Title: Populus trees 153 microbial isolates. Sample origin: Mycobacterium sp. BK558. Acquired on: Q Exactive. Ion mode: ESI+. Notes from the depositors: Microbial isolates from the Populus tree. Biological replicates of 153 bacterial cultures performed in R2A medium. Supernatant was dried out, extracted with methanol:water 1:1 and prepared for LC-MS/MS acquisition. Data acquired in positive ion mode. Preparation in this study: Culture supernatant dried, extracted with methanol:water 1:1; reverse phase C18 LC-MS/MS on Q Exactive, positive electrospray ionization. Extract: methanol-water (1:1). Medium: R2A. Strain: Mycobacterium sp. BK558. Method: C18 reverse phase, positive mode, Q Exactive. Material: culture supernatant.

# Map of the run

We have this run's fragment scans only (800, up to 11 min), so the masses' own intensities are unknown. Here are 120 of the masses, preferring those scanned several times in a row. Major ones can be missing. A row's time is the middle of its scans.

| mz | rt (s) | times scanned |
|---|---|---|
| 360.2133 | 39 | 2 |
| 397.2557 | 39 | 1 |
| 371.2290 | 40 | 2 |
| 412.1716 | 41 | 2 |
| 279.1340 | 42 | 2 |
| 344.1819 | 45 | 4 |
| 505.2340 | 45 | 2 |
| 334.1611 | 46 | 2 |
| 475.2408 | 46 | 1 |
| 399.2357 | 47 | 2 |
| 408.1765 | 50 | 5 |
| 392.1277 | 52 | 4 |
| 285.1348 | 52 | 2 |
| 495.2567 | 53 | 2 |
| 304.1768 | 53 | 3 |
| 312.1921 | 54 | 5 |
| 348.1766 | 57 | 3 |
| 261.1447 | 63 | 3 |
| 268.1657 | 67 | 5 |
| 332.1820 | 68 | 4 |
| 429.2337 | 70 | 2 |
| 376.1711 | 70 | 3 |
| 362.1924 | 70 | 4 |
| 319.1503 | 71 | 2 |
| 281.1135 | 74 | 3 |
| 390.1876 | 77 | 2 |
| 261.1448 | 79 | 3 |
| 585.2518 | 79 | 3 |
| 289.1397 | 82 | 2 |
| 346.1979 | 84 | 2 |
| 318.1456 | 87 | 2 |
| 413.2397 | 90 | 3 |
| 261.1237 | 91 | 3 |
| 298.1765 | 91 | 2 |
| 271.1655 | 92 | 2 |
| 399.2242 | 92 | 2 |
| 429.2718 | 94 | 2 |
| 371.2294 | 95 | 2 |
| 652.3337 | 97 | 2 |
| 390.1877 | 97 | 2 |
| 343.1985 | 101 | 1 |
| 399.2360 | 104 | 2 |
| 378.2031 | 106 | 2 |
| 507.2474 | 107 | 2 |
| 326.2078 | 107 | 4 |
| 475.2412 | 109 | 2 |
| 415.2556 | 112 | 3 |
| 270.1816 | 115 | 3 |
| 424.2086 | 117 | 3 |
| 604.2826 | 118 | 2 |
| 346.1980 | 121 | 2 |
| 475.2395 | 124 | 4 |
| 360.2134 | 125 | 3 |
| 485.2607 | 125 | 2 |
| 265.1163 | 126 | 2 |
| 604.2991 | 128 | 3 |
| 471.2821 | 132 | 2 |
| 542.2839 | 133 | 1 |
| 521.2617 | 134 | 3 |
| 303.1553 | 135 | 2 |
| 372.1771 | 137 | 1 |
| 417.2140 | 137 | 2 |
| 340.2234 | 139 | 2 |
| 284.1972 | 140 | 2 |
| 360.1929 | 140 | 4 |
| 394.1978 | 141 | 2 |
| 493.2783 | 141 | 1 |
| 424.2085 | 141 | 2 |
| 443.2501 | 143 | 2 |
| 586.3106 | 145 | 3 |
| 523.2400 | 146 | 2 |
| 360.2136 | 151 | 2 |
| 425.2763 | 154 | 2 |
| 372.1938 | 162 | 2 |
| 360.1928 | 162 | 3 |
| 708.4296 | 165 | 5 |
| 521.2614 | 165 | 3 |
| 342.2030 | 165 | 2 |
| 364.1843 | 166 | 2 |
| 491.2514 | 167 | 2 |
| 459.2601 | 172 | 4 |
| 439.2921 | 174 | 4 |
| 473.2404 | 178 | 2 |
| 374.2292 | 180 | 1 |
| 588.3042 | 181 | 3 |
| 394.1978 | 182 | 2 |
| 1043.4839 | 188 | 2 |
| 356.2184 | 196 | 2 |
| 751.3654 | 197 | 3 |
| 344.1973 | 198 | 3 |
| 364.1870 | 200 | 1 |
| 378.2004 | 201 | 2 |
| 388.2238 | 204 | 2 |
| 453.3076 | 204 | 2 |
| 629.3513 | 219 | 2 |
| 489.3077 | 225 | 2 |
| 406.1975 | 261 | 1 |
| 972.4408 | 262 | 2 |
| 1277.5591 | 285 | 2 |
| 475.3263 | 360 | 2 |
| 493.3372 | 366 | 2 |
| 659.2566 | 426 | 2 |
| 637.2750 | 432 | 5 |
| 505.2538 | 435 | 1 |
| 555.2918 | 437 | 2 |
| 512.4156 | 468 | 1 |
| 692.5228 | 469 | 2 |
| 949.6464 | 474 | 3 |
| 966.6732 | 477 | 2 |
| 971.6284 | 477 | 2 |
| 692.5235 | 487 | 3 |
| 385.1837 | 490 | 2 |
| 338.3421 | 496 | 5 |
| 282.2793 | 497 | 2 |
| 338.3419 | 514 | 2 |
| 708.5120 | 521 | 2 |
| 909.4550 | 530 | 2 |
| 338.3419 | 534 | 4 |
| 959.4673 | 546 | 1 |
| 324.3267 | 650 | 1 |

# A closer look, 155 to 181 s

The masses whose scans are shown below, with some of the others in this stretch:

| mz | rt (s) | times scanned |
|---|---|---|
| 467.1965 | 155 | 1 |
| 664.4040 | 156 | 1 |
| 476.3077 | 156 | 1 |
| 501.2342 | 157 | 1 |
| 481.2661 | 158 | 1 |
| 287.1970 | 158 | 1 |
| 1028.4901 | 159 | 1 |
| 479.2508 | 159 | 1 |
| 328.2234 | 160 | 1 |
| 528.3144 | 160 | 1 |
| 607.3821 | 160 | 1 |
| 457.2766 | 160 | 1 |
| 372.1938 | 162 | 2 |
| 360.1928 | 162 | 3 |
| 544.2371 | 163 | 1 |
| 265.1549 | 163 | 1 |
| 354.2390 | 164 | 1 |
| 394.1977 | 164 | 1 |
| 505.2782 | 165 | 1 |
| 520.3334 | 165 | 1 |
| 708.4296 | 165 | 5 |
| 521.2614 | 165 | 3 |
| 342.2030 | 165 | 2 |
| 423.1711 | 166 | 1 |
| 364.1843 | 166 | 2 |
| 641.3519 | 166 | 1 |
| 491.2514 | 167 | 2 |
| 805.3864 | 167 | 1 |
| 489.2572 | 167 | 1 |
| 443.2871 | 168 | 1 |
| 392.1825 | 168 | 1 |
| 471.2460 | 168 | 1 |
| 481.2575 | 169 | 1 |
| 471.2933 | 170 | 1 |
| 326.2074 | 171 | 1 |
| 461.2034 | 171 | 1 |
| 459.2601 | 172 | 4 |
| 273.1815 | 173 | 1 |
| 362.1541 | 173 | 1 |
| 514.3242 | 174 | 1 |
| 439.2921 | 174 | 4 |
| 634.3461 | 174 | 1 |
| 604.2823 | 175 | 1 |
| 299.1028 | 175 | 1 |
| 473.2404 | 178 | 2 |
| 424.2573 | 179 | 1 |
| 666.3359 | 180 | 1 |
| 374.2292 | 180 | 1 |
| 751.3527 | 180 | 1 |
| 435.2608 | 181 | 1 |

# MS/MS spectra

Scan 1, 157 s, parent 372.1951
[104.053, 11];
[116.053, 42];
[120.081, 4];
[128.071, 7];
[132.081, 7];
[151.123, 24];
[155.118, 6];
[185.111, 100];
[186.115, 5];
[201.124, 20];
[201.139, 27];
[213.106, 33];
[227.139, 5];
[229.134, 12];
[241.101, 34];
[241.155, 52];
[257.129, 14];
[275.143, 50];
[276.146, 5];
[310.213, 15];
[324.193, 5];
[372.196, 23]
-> Ranked ion formulas (unconfirmed): C17H30N3O4S+, score 0.62. If right, neutral C17H29N3O4S, [M+H]+. Under C17H30N3O4S+: fragment formulas: 324.193 C16H26N3O4+, 310.213 C16H28N3O3+, 275.143 C12H23N2O3S+, 257.129 C15H17N2O2+, 241.155 C12H21N2O3+, 241.101 C11H17N2O2S+, 229.134 C14H17N2O+, 227.139 C11H19N2O3+, 213.106 C10H17N2OS+, 201.139 C13H17N2+, 201.124 C9H17N2O3+, 185.111 C9H17N2S+, 155.118 C8H15N2O+, 151.123 C9H15N2+, 132.081 C9H10N+, 128.071 C6H10NO2+, 120.081 C8H10N+, 116.053 C5H10NS+, 104.053 C4H10NS+. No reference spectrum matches.

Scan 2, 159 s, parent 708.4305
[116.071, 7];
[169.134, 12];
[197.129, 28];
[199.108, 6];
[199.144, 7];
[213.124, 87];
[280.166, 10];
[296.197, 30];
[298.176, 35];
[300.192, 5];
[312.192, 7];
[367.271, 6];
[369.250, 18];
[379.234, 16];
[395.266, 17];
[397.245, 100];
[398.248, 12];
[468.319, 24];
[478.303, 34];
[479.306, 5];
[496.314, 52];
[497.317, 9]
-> [M+H]+ of C34H57N7O9; probably CC(C)C(NC(=O)C(NC(=O)C1CCCN1C(=O)C(N)C(C)O)C(C)C)C(=O)NC(C(=O)N1CCCC1C(=O)N1CCCC1C(=O)O)C(C)C or a near isomer. Confidence 0.80.
Peak assignments: 496.314: C24H42N5O6+; 312.192: C15H26N3O4+; 300.192: C14H26N3O4+; 298.176: C14H24N3O4+; 296.197: C15H26N3O3+; 280.166: C14H22N3O3+; 213.124: C10H17N2O3+; 199.144: C10H19N2O2+; 199.108: C9H15N2O3+; 197.129: C10H17N2O2+; 169.134: C9H17N2O+; 116.071: C5H10NO2+

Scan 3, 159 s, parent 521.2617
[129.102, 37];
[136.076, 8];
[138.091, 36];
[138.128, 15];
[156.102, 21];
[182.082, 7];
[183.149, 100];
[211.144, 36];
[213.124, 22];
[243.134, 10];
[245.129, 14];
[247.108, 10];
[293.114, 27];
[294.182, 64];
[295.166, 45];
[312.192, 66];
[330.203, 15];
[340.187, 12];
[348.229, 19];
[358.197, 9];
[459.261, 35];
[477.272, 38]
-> Ion C25H37N4O8+, likely [M+H]+ of C25H36N4O8; structure open. Confidence 0.71.
Peak assignments: 477.272: C24H37N4O6+ (CO2 lost); 459.261: C24H35N4O5+ (CH2O3 lost); 358.197: C16H28N3O6+; 348.229: C19H30N3O3+; 340.187: C16H26N3O5+; 330.203: C15H28N3O5+; 312.192: C15H26N3O4+; 295.166: C15H23N2O4+; 294.182: C15H24N3O3+; 293.114: C14H17N2O5+; 247.108: C13H15N2O3+; 245.129: C14H17N2O2+; 243.134: C11H19N2O4+; 213.124: C10H17N2O3+; 211.144: C11H19N2O2+; 183.149: C10H19N2O+; 182.082: C9H12NO3+; 156.102: C8H14NO2+; 138.128: C9H16N+; 138.091: C8H12NO+; 136.076: C8H10NO+
Ranked candidates for C25H36N4O8 [M+H]+: CCC(NC(=O)C(NC(=O)C1CCCN1C(=O)C(C)NC(=O)c1cc(O)ccc1O)C(C)CC)C(=O)O: 9%; CC(C)CC(NC(=O)C1CCCN1)C(=O)NC(CCC(=O)O)C(=O)NC(Cc1ccc(O)cc1)C(=O)O (in silico): 5%; CCC(C)C(NC(=O)C1CCCN1)C(=O)NC(CCC(=O)O)C(=O)NC(Cc1ccc(O)cc1)C(=O)O (in silico): 3%; other: 83%

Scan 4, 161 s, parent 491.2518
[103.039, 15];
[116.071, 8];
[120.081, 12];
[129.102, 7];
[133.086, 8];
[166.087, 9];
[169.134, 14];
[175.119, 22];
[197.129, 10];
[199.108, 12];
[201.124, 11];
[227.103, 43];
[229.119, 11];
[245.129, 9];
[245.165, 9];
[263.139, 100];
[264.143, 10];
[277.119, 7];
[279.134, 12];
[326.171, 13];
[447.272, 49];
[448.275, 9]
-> Ion C24H35N4O7+, likely [M+H]+ of C24H34N4O7; structure open. Confidence 0.76.
Peak assignments: 326.171: C15H24N3O5+; 279.134: C14H19N2O4+; 277.119: C14H17N2O4+; 263.139: C14H19N2O3+; 245.165: C15H21N2O+; 245.129: C14H17N2O2+; 229.119: C10H17N2O4+; 227.103: C10H15N2O4+; 201.124: C9H17N2O3+; 199.108: C9H15N2O3+; 197.129: C10H17N2O2+; 175.119: C6H15N4O2+; 169.134: C9H17N2O+; 166.087: C9H12NO2+; 120.081: C8H10N+; 116.071: C5H10NO2+; 103.039: C4H7O3+

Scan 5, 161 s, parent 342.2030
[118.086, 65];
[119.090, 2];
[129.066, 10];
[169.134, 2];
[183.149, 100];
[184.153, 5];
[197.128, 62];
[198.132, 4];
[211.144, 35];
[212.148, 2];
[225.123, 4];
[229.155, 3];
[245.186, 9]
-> Best ion formula, uncertain: C16H28N3O5+. This scan alone may not settle the call. Confidence 0.82.
Peak assignments: 245.186: C12H25N2O3+ (C4H3NO2 lost); 225.123: C11H17N2O3+; 211.144: C11H19N2O2+; 197.128: C10H17N2O2+; 183.149: C10H19N2O+; 129.066: C5H9N2O2+; 118.086: C5H12NO2+

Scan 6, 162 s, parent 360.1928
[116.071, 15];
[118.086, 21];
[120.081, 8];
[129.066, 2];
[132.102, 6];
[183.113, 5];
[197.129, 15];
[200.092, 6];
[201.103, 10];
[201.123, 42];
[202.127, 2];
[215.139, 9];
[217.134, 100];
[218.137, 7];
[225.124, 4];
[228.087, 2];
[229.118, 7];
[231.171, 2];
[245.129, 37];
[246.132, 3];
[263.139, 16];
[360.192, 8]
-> [M+H]+ of C19H25N3O4; a weak lead is Pro-Phe-Pro, O=C(NC(Cc1ccccc1)C(=O)N1CCCC1C(=O)O)C1CCCN1 or something close to it. Confidence 0.51. Likely class: Polypeptides.
Peak assignments: 360.192: C19H26N3O4+ (precursor); 263.139: C14H19N2O3+ (C5H7NO lost); 245.129: C14H17N2O2+; 229.118: C10H17N2O4+; 217.134: C13H17N2O+; 215.139: C10H19N2O3+; 201.123: C9H17N2O3+; 201.103: C12H13N2O+; 200.092: C9H14NO4+; 197.129: C10H17N2O2+; 183.113: C9H15N2O2+; 132.102: C6H14NO2+; 120.081: C8H10N+; 118.086: C5H12NO2+; 116.071: C5H10NO2+
Ranked candidates for C19H25N3O4 [M+H]+: Pro-Phe-Pro, O=C(NC(Cc1ccccc1)C(=O)N1CCCC1C(=O)O)C1CCCN1: 28%; Phe-Pro-Pro, NC(Cc1ccccc1)C(=O)N1CCCC1C(=O)N1CCCC1C(=O)O: 22%; other: 50%

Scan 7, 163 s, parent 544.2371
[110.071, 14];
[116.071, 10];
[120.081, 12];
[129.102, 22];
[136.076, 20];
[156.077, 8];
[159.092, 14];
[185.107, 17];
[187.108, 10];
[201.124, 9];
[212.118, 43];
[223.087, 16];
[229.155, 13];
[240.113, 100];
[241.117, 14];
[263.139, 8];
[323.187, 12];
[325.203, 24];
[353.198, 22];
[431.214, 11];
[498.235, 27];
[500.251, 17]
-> Low-mass fragments fit 159.092 C10H11N2+, 156.077 C6H10N3O2+, 136.076 C8H10NO+, 120.081 C8H10N+, 116.071 C5H10NO2+, 110.071 C5H8N3+. Commonly read as 136.076 (tyrosine immonium), though other structures fit. Formula: undetermined. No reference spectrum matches.

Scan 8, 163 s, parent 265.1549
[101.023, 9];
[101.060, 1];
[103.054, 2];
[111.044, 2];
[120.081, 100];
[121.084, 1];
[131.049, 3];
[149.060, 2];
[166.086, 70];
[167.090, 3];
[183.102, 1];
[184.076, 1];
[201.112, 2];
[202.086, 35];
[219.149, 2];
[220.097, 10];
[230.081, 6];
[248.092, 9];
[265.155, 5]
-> Ion C14H21N2O3+, likely [M+H]+ of C14H20N2O3; structure open. Confidence 0.98. Likely class: Carboxylic acids and derivatives.
Peak assignments: 265.155: C14H21N2O3+ (precursor); 220.097: C12H14NO3+ (C2H7N lost); 202.086: C12H12NO2+; 166.086: C9H12NO2+ (C5H9NO lost); 120.081: C8H10N+; 101.023: C4H5O3+
Ranked candidates for C14H20N2O3 [M+H]+: Valylphenylalanine, CC(C)C(N)C(=O)NC(Cc1ccccc1)C(=O)O: 14%; 2-(5-aminopentanoylamino)-3-phenylpropanoic acid, NCCCCC(=O)NC(Cc1ccccc1)C(=O)O: 4%; other: 82%

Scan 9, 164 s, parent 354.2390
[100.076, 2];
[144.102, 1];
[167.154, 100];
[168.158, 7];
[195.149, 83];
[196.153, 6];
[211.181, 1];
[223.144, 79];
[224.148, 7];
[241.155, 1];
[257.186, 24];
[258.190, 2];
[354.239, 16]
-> Ion C18H32N3O4+, likely [M+H]+ of C18H31N3O4; structure open. Confidence 0.92. Likely class: Carboxylic acids and derivatives.
Peak assignments: 354.239: C18H32N3O4+ (precursor); 257.186: C13H25N2O3+ (C5H7NO lost); 223.144: C12H19N2O2+; 195.149: C11H19N2O+; 167.154: C10H19N2+

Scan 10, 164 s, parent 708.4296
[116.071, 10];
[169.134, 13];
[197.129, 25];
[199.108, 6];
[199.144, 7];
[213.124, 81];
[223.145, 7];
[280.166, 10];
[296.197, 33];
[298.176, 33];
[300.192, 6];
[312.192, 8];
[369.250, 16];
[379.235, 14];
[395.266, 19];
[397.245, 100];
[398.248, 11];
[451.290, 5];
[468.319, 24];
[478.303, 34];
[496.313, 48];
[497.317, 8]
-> [M+H]+ of C34H57N7O9; probably CC(C)C(NC(=O)C(NC(=O)C1CCCN1C(=O)C(N)C(C)O)C(C)C)C(=O)NC(C(=O)N1CCCC1C(=O)N1CCCC1C(=O)O)C(C)C or a near isomer. Confidence 0.80. Likely class: Polypeptides.
Peak assignments: 496.313: C24H42N5O6+; 395.266: C20H35N4O4+; 312.192: C15H26N3O4+; 300.192: C14H26N3O4+; 298.176: C14H24N3O4+; 296.197: C15H26N3O3+; 280.166: C14H22N3O3+; 223.145: C12H19N2O2+; 213.124: C10H17N2O3+; 199.144: C10H19N2O2+; 199.108: C9H15N2O3+; 197.129: C10H17N2O2+; 169.134: C9H17N2O+; 116.071: C5H10NO2+

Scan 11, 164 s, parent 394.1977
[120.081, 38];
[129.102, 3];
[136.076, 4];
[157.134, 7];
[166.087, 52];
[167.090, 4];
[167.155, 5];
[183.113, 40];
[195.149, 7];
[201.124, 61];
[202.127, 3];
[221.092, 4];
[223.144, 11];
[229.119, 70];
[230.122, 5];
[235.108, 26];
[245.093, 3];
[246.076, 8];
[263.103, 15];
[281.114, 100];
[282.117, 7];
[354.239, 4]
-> [M+H]+ of C19H27N3O6; a weak lead is Leu-Asp-Phe, CC(C)CC(N)C(=O)NC(CC(=O)O)C(=O)NC(Cc1ccccc1)C(=O)O or something close to it. Confidence 0.51.
Peak assignments: 281.114: C13H17N2O5+; 263.103: C13H15N2O4+; 246.076: C13H12NO4+; 235.108: C12H15N2O3+; 229.119: C10H17N2O4+; 223.144: C12H19N2O2+; 221.092: C11H13N2O3+; 201.124: C9H17N2O3+; 195.149: C11H19N2O+; 183.113: C9H15N2O2+; 167.155: C10H19N2+; 166.087: C9H12NO2+; 157.134: C8H17N2O+; 136.076: C8H10NO+; 120.081: C8H10N+

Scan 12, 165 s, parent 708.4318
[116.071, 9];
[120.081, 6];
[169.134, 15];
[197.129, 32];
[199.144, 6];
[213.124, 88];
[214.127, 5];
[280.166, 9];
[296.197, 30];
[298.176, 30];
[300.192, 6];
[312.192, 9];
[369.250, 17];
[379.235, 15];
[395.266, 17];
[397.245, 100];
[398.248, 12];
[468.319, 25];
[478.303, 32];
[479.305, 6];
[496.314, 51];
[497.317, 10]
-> [M+H]+ of C34H57N7O9; probably CC(C)C(NC(=O)C(NC(=O)C1CCCN1C(=O)C(N)C(C)O)C(C)C)C(=O)NC(C(=O)N1CCCC1C(=O)N1CCCC1C(=O)O)C(C)C or a near isomer. Confidence 0.80.
Peak assignments: 496.314: C24H42N5O6+; 395.266: C20H35N4O4+; 379.235: C19H31N4O4+; 312.192: C15H26N3O4+; 300.192: C14H26N3O4+; 298.176: C14H24N3O4+; 296.197: C15H26N3O3+; 280.166: C14H22N3O3+; 213.124: C10H17N2O3+; 199.144: C10H19N2O2+; 197.129: C10H17N2O2+; 169.134: C9H17N2O+; 120.081: C8H10N+; 116.071: C5H10NO2+

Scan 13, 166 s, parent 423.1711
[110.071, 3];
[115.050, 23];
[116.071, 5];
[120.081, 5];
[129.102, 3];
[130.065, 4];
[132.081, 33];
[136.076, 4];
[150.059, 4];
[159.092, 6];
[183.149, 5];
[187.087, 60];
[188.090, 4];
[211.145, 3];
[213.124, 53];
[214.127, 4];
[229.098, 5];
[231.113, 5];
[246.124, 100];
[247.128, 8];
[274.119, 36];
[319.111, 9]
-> Ion C19H27N4O5S+, likely [M+H]+ of C19H26N4O5S; structure open. Confidence 1.00.
Peak assignments: 319.111: C16H19N2O3S+; 274.119: C14H16N3O3+; 246.124: C13H16N3O2+; 231.113: C13H15N2O2+; 213.124: C10H17N2O3+; 187.087: C11H11N2O+; 183.149: C10H19N2O+; 159.092: C10H11N2+; 136.076: C8H10NO+; 132.081: C9H10N+; 130.065: C9H8N+; 120.081: C8H10N+; 116.071: C5H10NO2+; 115.050: C4H7N2O2+
Ranked candidates for C19H26N4O5S [M+H]+: CSCCC(NC(=O)C(Cc1c[nH]c2ccccc12)NC(=O)C(N)CO)C(=O)O: 42%; other: 58%

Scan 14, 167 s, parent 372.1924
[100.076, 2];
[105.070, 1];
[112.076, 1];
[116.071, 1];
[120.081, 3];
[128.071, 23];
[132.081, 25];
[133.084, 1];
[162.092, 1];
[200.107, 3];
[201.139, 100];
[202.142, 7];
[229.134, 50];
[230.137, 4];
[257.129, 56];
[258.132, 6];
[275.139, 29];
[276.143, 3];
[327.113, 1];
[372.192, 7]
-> Ion C20H26N3O4+, likely [M+H]+ of C20H25N3O4; structure open. Confidence 0.98. Likely class: Carboxylic acids and derivatives.
Peak assignments: 372.192: C20H26N3O4+ (precursor); 275.139: C15H19N2O3+ (C5H7NO lost); 257.129: C15H17N2O2+; 229.134: C14H17N2O+; 201.139: C13H17N2+; 132.081: C9H10N+; 128.071: C6H10NO2+

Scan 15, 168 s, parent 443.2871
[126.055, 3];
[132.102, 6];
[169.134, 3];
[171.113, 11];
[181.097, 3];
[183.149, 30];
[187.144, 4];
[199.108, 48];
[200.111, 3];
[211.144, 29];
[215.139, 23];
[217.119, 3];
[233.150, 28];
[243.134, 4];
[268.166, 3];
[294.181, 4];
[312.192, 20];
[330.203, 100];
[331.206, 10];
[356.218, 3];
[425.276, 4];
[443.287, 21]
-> Ion C21H39N4O6+, likely [M+H]+ of C21H38N4O6; structure open. Confidence 1.00. Likely class: Polypeptides.
Peak assignments: 443.287: C21H39N4O6+ (precursor); 425.276: C21H37N4O5+ (H2O lost); 330.203: C15H28N3O5+; 312.192: C15H26N3O4+; 243.134: C11H19N2O4+; 233.150: C10H21N2O4+; 215.139: C10H19N2O3+; 211.144: C11H19N2O2+; 199.108: C9H15N2O3+; 187.144: C9H19N2O2+; 183.149: C10H19N2O+; 171.113: C8H15N2O2+; 132.102: C6H14NO2+

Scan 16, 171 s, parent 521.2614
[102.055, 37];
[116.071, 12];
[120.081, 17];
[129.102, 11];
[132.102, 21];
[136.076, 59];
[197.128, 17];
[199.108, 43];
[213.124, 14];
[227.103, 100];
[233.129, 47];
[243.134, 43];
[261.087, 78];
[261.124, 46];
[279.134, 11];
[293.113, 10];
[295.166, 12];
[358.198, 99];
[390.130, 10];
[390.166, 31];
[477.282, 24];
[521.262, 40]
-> Ion C25H37N4O8+, likely [M+H]+ of C25H36N4O8; structure open. Confidence 0.90.
Peak assignments: 521.262: C25H37N4O8+ (precursor); 390.166: C19H24N3O6+; 390.130: C18H20N3O7+; 358.198: C16H28N3O6+; 295.166: C15H23N2O4+; 293.113: C14H17N2O5+; 279.134: C14H19N2O4+; 261.124: C14H17N2O3+; 261.087: C13H13N2O4+; 243.134: C11H19N2O4+; 233.129: C13H17N2O2+; 227.103: C10H15N2O4+; 213.124: C10H17N2O3+; 199.108: C9H15N2O3+; 197.128: C10H17N2O2+; 136.076: C8H10NO+; 132.102: C6H14NO2+; 120.081: C8H10N+; 116.071: C5H10NO2+; 102.055: C4H8NO2+

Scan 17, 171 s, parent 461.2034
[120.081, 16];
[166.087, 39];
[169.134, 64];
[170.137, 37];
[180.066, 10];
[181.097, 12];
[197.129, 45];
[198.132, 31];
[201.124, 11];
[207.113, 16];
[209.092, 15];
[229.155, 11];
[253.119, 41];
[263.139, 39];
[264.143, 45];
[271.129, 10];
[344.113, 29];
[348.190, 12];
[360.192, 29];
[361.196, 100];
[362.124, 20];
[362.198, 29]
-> Best ion formula, uncertain: C22H29N4O7+. Confidence 0.54.
Peak assignments: 362.124: C18H20NO7+ (C4H9N3 lost); 360.192: C19H26N3O4+; 344.113: C18H18NO6+; 271.129: C12H19N2O5+; 263.139: C14H19N2O3+; 253.119: C12H17N2O4+; 229.155: C11H21N2O3+; 209.092: C10H13N2O3+; 207.113: C11H15N2O2+; 201.124: C9H17N2O3+; 197.129: C10H17N2O2+; 181.097: C9H13N2O2+; 180.066: C9H10NO3+; 169.134: C9H17N2O+; 166.087: C9H12NO2+; 120.081: C8H10N+

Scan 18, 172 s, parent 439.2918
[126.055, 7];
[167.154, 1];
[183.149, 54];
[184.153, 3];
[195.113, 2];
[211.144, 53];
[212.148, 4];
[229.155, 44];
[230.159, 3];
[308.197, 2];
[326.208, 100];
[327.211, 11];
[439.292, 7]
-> Ion C22H39N4O5+, likely [M+H]+ of C22H38N4O5; structure open. Confidence 1.00. Likely class: Polypeptides.
Peak assignments: 439.292: C22H39N4O5+ (precursor); 326.208: C16H28N3O4+; 229.155: C11H21N2O3+; 211.144: C11H19N2O2+; 183.149: C10H19N2O+; 126.055: C6H8NO2+
Ranked candidates for C22H38N4O5 [M+H]+: CC(C)CC(N)C(=O)N1CCCC1C(=O)N1CCCC1C(=O)NC(CC(C)C)C(=O)O: 9%; CCC(C)C(N)C(=O)N1CCCC1C(=O)N1CCCC1C(=O)NC(CC(C)C)C(=O)O (in silico): 7%; CCC(C)C(NC(=O)C1CCCN1C(=O)C1CCCN1C(=O)C(N)CC(C)C)C(=O)O (in silico): 4%; CCC(C)C(N)C(=O)N1CCCC1C(=O)N1CCCC1C(=O)NC(C(=O)O)C(C)CC (in silico): 4%; other: 76%

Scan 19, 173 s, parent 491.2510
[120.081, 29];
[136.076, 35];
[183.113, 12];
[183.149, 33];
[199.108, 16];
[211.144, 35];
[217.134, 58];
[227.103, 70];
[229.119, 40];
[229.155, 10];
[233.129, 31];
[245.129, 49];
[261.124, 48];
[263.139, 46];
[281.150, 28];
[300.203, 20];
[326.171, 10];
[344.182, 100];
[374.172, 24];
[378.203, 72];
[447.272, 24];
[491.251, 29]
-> Ion C24H35N4O7+, likely [M+H]+ of C24H34N4O7; structure open. Confidence 0.97.
Peak assignments: 491.251: C24H35N4O7+ (precursor); 378.203: C19H28N3O5+; 374.172: C19H24N3O5+; 344.182: C15H26N3O6+; 326.171: C15H24N3O5+; 281.150: C14H21N2O4+; 263.139: C14H19N2O3+; 261.124: C14H17N2O3+; 245.129: C14H17N2O2+; 233.129: C13H17N2O2+; 229.155: C11H21N2O3+; 229.119: C10H17N2O4+; 227.103: C10H15N2O4+; 217.134: C13H17N2O+; 211.144: C11H19N2O2+; 199.108: C9H15N2O3+; 183.149: C10H19N2O+; 183.113: C9H15N2O2+; 136.076: C8H10NO+; 120.081: C8H10N+

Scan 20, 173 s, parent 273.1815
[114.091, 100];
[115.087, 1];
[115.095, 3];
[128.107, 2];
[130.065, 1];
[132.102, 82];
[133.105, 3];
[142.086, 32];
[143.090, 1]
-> Ion C13H25N2O4+, likely [M+H]+ of C13H24N2O4; structure open. Confidence 1.00. Likely class: Carboxylic acids and derivatives.
Peak assignments: 142.086: C7H12NO2+; 132.102: C6H14NO2+; 114.091: C6H12NO+

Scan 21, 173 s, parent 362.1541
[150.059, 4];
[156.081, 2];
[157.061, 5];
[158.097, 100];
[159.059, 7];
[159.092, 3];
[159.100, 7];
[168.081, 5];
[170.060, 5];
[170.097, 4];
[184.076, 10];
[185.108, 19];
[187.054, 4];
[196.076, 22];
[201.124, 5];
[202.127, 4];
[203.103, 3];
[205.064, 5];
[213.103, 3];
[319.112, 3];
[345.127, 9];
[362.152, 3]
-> Ion C18H24N3O3S+, likely [M+H]+ of C18H23N3O3S; structure open. Confidence 0.99. Likely class: Carboxylic acids and derivatives.
Peak assignments: 362.152: C18H24N3O3S+ (precursor); 345.127: C18H21N2O3S+ (NH3 lost); 201.124: C9H17N2O3+; 185.108: C12H13N2+; 159.059: C6H11N2OS+; 158.097: C11H12N+; 157.061: C6H9N2O3+; 150.059: C5H12NO2S+
Ranked candidates for C18H23N3O3S [M+H]+: CSCCC(NC(=O)C1Cc2c([nH]c3ccccc23)C(C)N1)C(=O)O (in silico): 18%; other: 82%

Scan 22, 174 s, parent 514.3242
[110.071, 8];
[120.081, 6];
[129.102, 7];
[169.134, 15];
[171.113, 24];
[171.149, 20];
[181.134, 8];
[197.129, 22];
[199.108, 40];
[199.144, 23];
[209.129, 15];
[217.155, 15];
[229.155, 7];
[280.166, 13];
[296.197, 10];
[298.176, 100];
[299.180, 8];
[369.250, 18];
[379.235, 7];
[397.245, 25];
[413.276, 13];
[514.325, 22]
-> Ion C24H44N5O7+, likely [M+H]+ of C24H43N5O7; structure open. Confidence 0.96.
Peak assignments: 514.325: C24H44N5O7+ (precursor); 413.276: C20H37N4O5+; 397.245: C19H33N4O5+; 379.235: C19H31N4O4+; 369.250: C18H33N4O4+; 298.176: C14H24N3O4+; 296.197: C15H26N3O3+; 280.166: C14H22N3O3+; 229.155: C11H21N2O3+; 217.155: C10H21N2O3+; 209.129: C11H17N2O2+; 199.144: C10H19N2O2+; 199.108: C9H15N2O3+; 197.129: C10H17N2O2+; 181.134: C10H17N2O+; 171.149: C9H19N2O+; 171.113: C8H15N2O2+; 169.134: C9H17N2O+; 120.081: C8H10N+; 110.071: C5H8N3+
Ranked candidates for C24H43N5O7 [M+H]+: CC(C)C(NC(=O)C(NC(=O)C(NC(=O)C1CCCN1C(=O)C(N)C(C)O)C(C)C)C(C)C)C(=O)O (in silico): 11%; other: 89%

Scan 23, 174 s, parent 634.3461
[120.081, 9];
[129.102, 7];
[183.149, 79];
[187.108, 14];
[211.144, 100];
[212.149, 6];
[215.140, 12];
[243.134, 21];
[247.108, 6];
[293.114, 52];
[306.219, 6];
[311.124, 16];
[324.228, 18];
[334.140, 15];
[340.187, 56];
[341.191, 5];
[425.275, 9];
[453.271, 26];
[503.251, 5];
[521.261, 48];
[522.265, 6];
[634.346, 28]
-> Ion C31H48N5O9+, likely [M+H]+ of C31H47N5O9; structure open. Confidence 0.95. Likely class: Polypeptides.
Peak assignments: 634.346: C31H48N5O9+ (precursor); 521.261: C25H37N4O8+; 503.251: C25H35N4O7+; 453.271: C22H37N4O6+; 340.187: C16H26N3O5+; 334.140: C16H20N3O5+; 324.228: C17H30N3O3+; 311.124: C14H19N2O6+; 306.219: C17H28N3O2+; 293.114: C14H17N2O5+; 247.108: C13H15N2O3+; 243.134: C11H19N2O4+; 215.140: C10H19N2O3+; 211.144: C11H19N2O2+; 187.108: C8H15N2O3+; 183.149: C10H19N2O+; 120.081: C8H10N+

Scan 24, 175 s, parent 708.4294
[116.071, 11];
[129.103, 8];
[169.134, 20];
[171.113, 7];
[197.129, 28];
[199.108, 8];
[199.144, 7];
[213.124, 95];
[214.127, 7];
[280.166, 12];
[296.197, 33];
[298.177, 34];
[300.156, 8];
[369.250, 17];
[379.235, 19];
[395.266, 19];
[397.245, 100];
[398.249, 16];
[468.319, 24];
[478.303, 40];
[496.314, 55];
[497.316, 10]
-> [M+H]+ of C34H57N7O9; probably CC(C)C(NC(=O)C(NC(=O)C1CCCN1C(=O)C(N)C(C)O)C(C)C)C(=O)NC(C(=O)N1CCCC1C(=O)N1CCCC1C(=O)O)C(C)C or a near isomer. Confidence 0.79.
Peak assignments: 496.314: C24H42N5O6+; 395.266: C20H35N4O4+; 296.197: C15H26N3O3+; 280.166: C14H22N3O3+; 213.124: C10H17N2O3+; 199.144: C10H19N2O2+; 199.108: C9H15N2O3+; 197.129: C10H17N2O2+; 171.113: C8H15N2O2+; 169.134: C9H17N2O+; 116.071: C5H10NO2+

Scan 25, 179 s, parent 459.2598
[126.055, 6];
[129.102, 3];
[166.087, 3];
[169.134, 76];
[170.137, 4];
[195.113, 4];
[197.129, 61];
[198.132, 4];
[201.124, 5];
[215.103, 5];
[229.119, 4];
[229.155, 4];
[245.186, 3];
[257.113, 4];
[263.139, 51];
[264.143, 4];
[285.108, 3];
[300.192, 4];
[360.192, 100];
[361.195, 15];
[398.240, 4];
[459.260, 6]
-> Ion C24H35N4O5+, likely [M+H]+ of C24H34N4O5; structure open. Confidence 0.97. Likely class: Polypeptides.
Peak assignments: 459.260: C24H35N4O5+ (precursor); 360.192: C19H26N3O4+ (C5H9NO lost); 263.139: C14H19N2O3+; 229.119: C10H17N2O4+; 215.103: C9H15N2O4+; 201.124: C9H17N2O3+; 197.129: C10H17N2O2+; 169.134: C9H17N2O+; 126.055: C6H8NO2+
Ranked candidates for C24H34N4O5 [M+H]+: CC(C)C(N)C(=O)N1CCCC1C(=O)N1CCCC1C(=O)NC(Cc1ccccc1)C(=O)O (in silico): 23%; other: 77%

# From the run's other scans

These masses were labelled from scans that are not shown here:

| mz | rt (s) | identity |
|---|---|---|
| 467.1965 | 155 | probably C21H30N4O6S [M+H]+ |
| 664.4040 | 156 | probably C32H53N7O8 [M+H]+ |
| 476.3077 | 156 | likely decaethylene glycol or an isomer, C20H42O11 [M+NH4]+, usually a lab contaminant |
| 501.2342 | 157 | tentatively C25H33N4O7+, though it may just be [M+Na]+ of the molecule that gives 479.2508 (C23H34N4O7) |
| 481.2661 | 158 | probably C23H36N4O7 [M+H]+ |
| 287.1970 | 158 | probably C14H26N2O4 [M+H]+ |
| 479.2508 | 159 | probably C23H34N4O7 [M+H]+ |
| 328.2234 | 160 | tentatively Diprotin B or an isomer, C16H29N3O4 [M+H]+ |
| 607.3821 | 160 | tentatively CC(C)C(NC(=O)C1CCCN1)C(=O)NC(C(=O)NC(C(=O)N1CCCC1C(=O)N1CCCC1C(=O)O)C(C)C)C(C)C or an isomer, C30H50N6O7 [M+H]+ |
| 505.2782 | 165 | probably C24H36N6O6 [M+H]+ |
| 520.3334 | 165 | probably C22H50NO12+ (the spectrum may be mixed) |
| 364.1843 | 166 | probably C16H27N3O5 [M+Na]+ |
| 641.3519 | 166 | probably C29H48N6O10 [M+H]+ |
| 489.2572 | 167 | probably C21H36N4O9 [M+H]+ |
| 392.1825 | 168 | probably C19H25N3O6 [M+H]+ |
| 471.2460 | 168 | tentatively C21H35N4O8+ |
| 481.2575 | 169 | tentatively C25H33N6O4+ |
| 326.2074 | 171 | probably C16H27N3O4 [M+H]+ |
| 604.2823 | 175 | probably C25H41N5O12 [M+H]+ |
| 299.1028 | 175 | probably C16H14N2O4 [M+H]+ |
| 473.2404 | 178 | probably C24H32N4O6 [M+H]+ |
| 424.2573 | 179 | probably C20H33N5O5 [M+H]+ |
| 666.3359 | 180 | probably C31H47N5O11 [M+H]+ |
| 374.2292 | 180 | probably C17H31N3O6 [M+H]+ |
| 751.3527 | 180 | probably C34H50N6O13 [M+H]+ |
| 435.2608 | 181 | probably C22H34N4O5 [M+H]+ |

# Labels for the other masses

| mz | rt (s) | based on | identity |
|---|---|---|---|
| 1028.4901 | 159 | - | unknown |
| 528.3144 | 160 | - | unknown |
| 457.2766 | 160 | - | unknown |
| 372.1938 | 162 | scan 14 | probably C20H25N3O4 [M+H]+ |
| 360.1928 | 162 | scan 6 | tentatively Pro-Phe-Pro or an isomer, C19H25N3O4 [M+H]+ |
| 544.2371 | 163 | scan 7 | unknown |
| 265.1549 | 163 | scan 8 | probably C14H20N2O3 [M+H]+ |
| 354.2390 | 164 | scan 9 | probably C18H31N3O4 [M+H]+ |
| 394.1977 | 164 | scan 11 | tentatively Leu-Asp-Phe or an isomer, C19H27N3O6 [M+H]+ |
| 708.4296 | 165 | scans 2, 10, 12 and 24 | likely CC(C)C(NC(=O)C(NC(=O)C1CCCN1C(=O)C(N)C(C)O)C(C)C)C(=O)NC(C(=O)N1CCCC1C(=O)N1CCCC1C(=O)O)C(C)C or an isomer, C34H57N7O9 [M+H]+ |
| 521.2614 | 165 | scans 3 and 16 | probably C25H36N4O8 [M+H]+ |
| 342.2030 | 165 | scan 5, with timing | probably [M+H]+ of the molecule that gives 364.1843 (C16H27N3O5) |
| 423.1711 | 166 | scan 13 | probably C19H26N4O5S [M+H]+ |
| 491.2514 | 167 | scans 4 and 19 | probably C24H34N4O7 [M+H]+ |
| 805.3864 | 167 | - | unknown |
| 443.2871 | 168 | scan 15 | probably C21H38N4O6 [M+H]+ |
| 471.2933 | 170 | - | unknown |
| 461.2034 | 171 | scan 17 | tentatively C22H29N4O7+ |
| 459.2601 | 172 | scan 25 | probably C24H34N4O5 [M+H]+ |
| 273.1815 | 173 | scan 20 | probably C13H24N2O4 [M+H]+ |
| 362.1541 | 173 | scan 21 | probably C18H23N3O3S [M+H]+ |
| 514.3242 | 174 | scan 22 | probably C24H43N5O7 [M+H]+ |
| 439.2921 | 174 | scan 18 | probably C22H38N4O5 [M+H]+ |
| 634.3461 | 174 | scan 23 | probably C31H47N5O9 [M+H]+ |

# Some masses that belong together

- At 166 s, 2 masses probably come from one molecule, C16H27N3O5: 364.1843 [M+Na]+ and 342.2030 [M+H]+.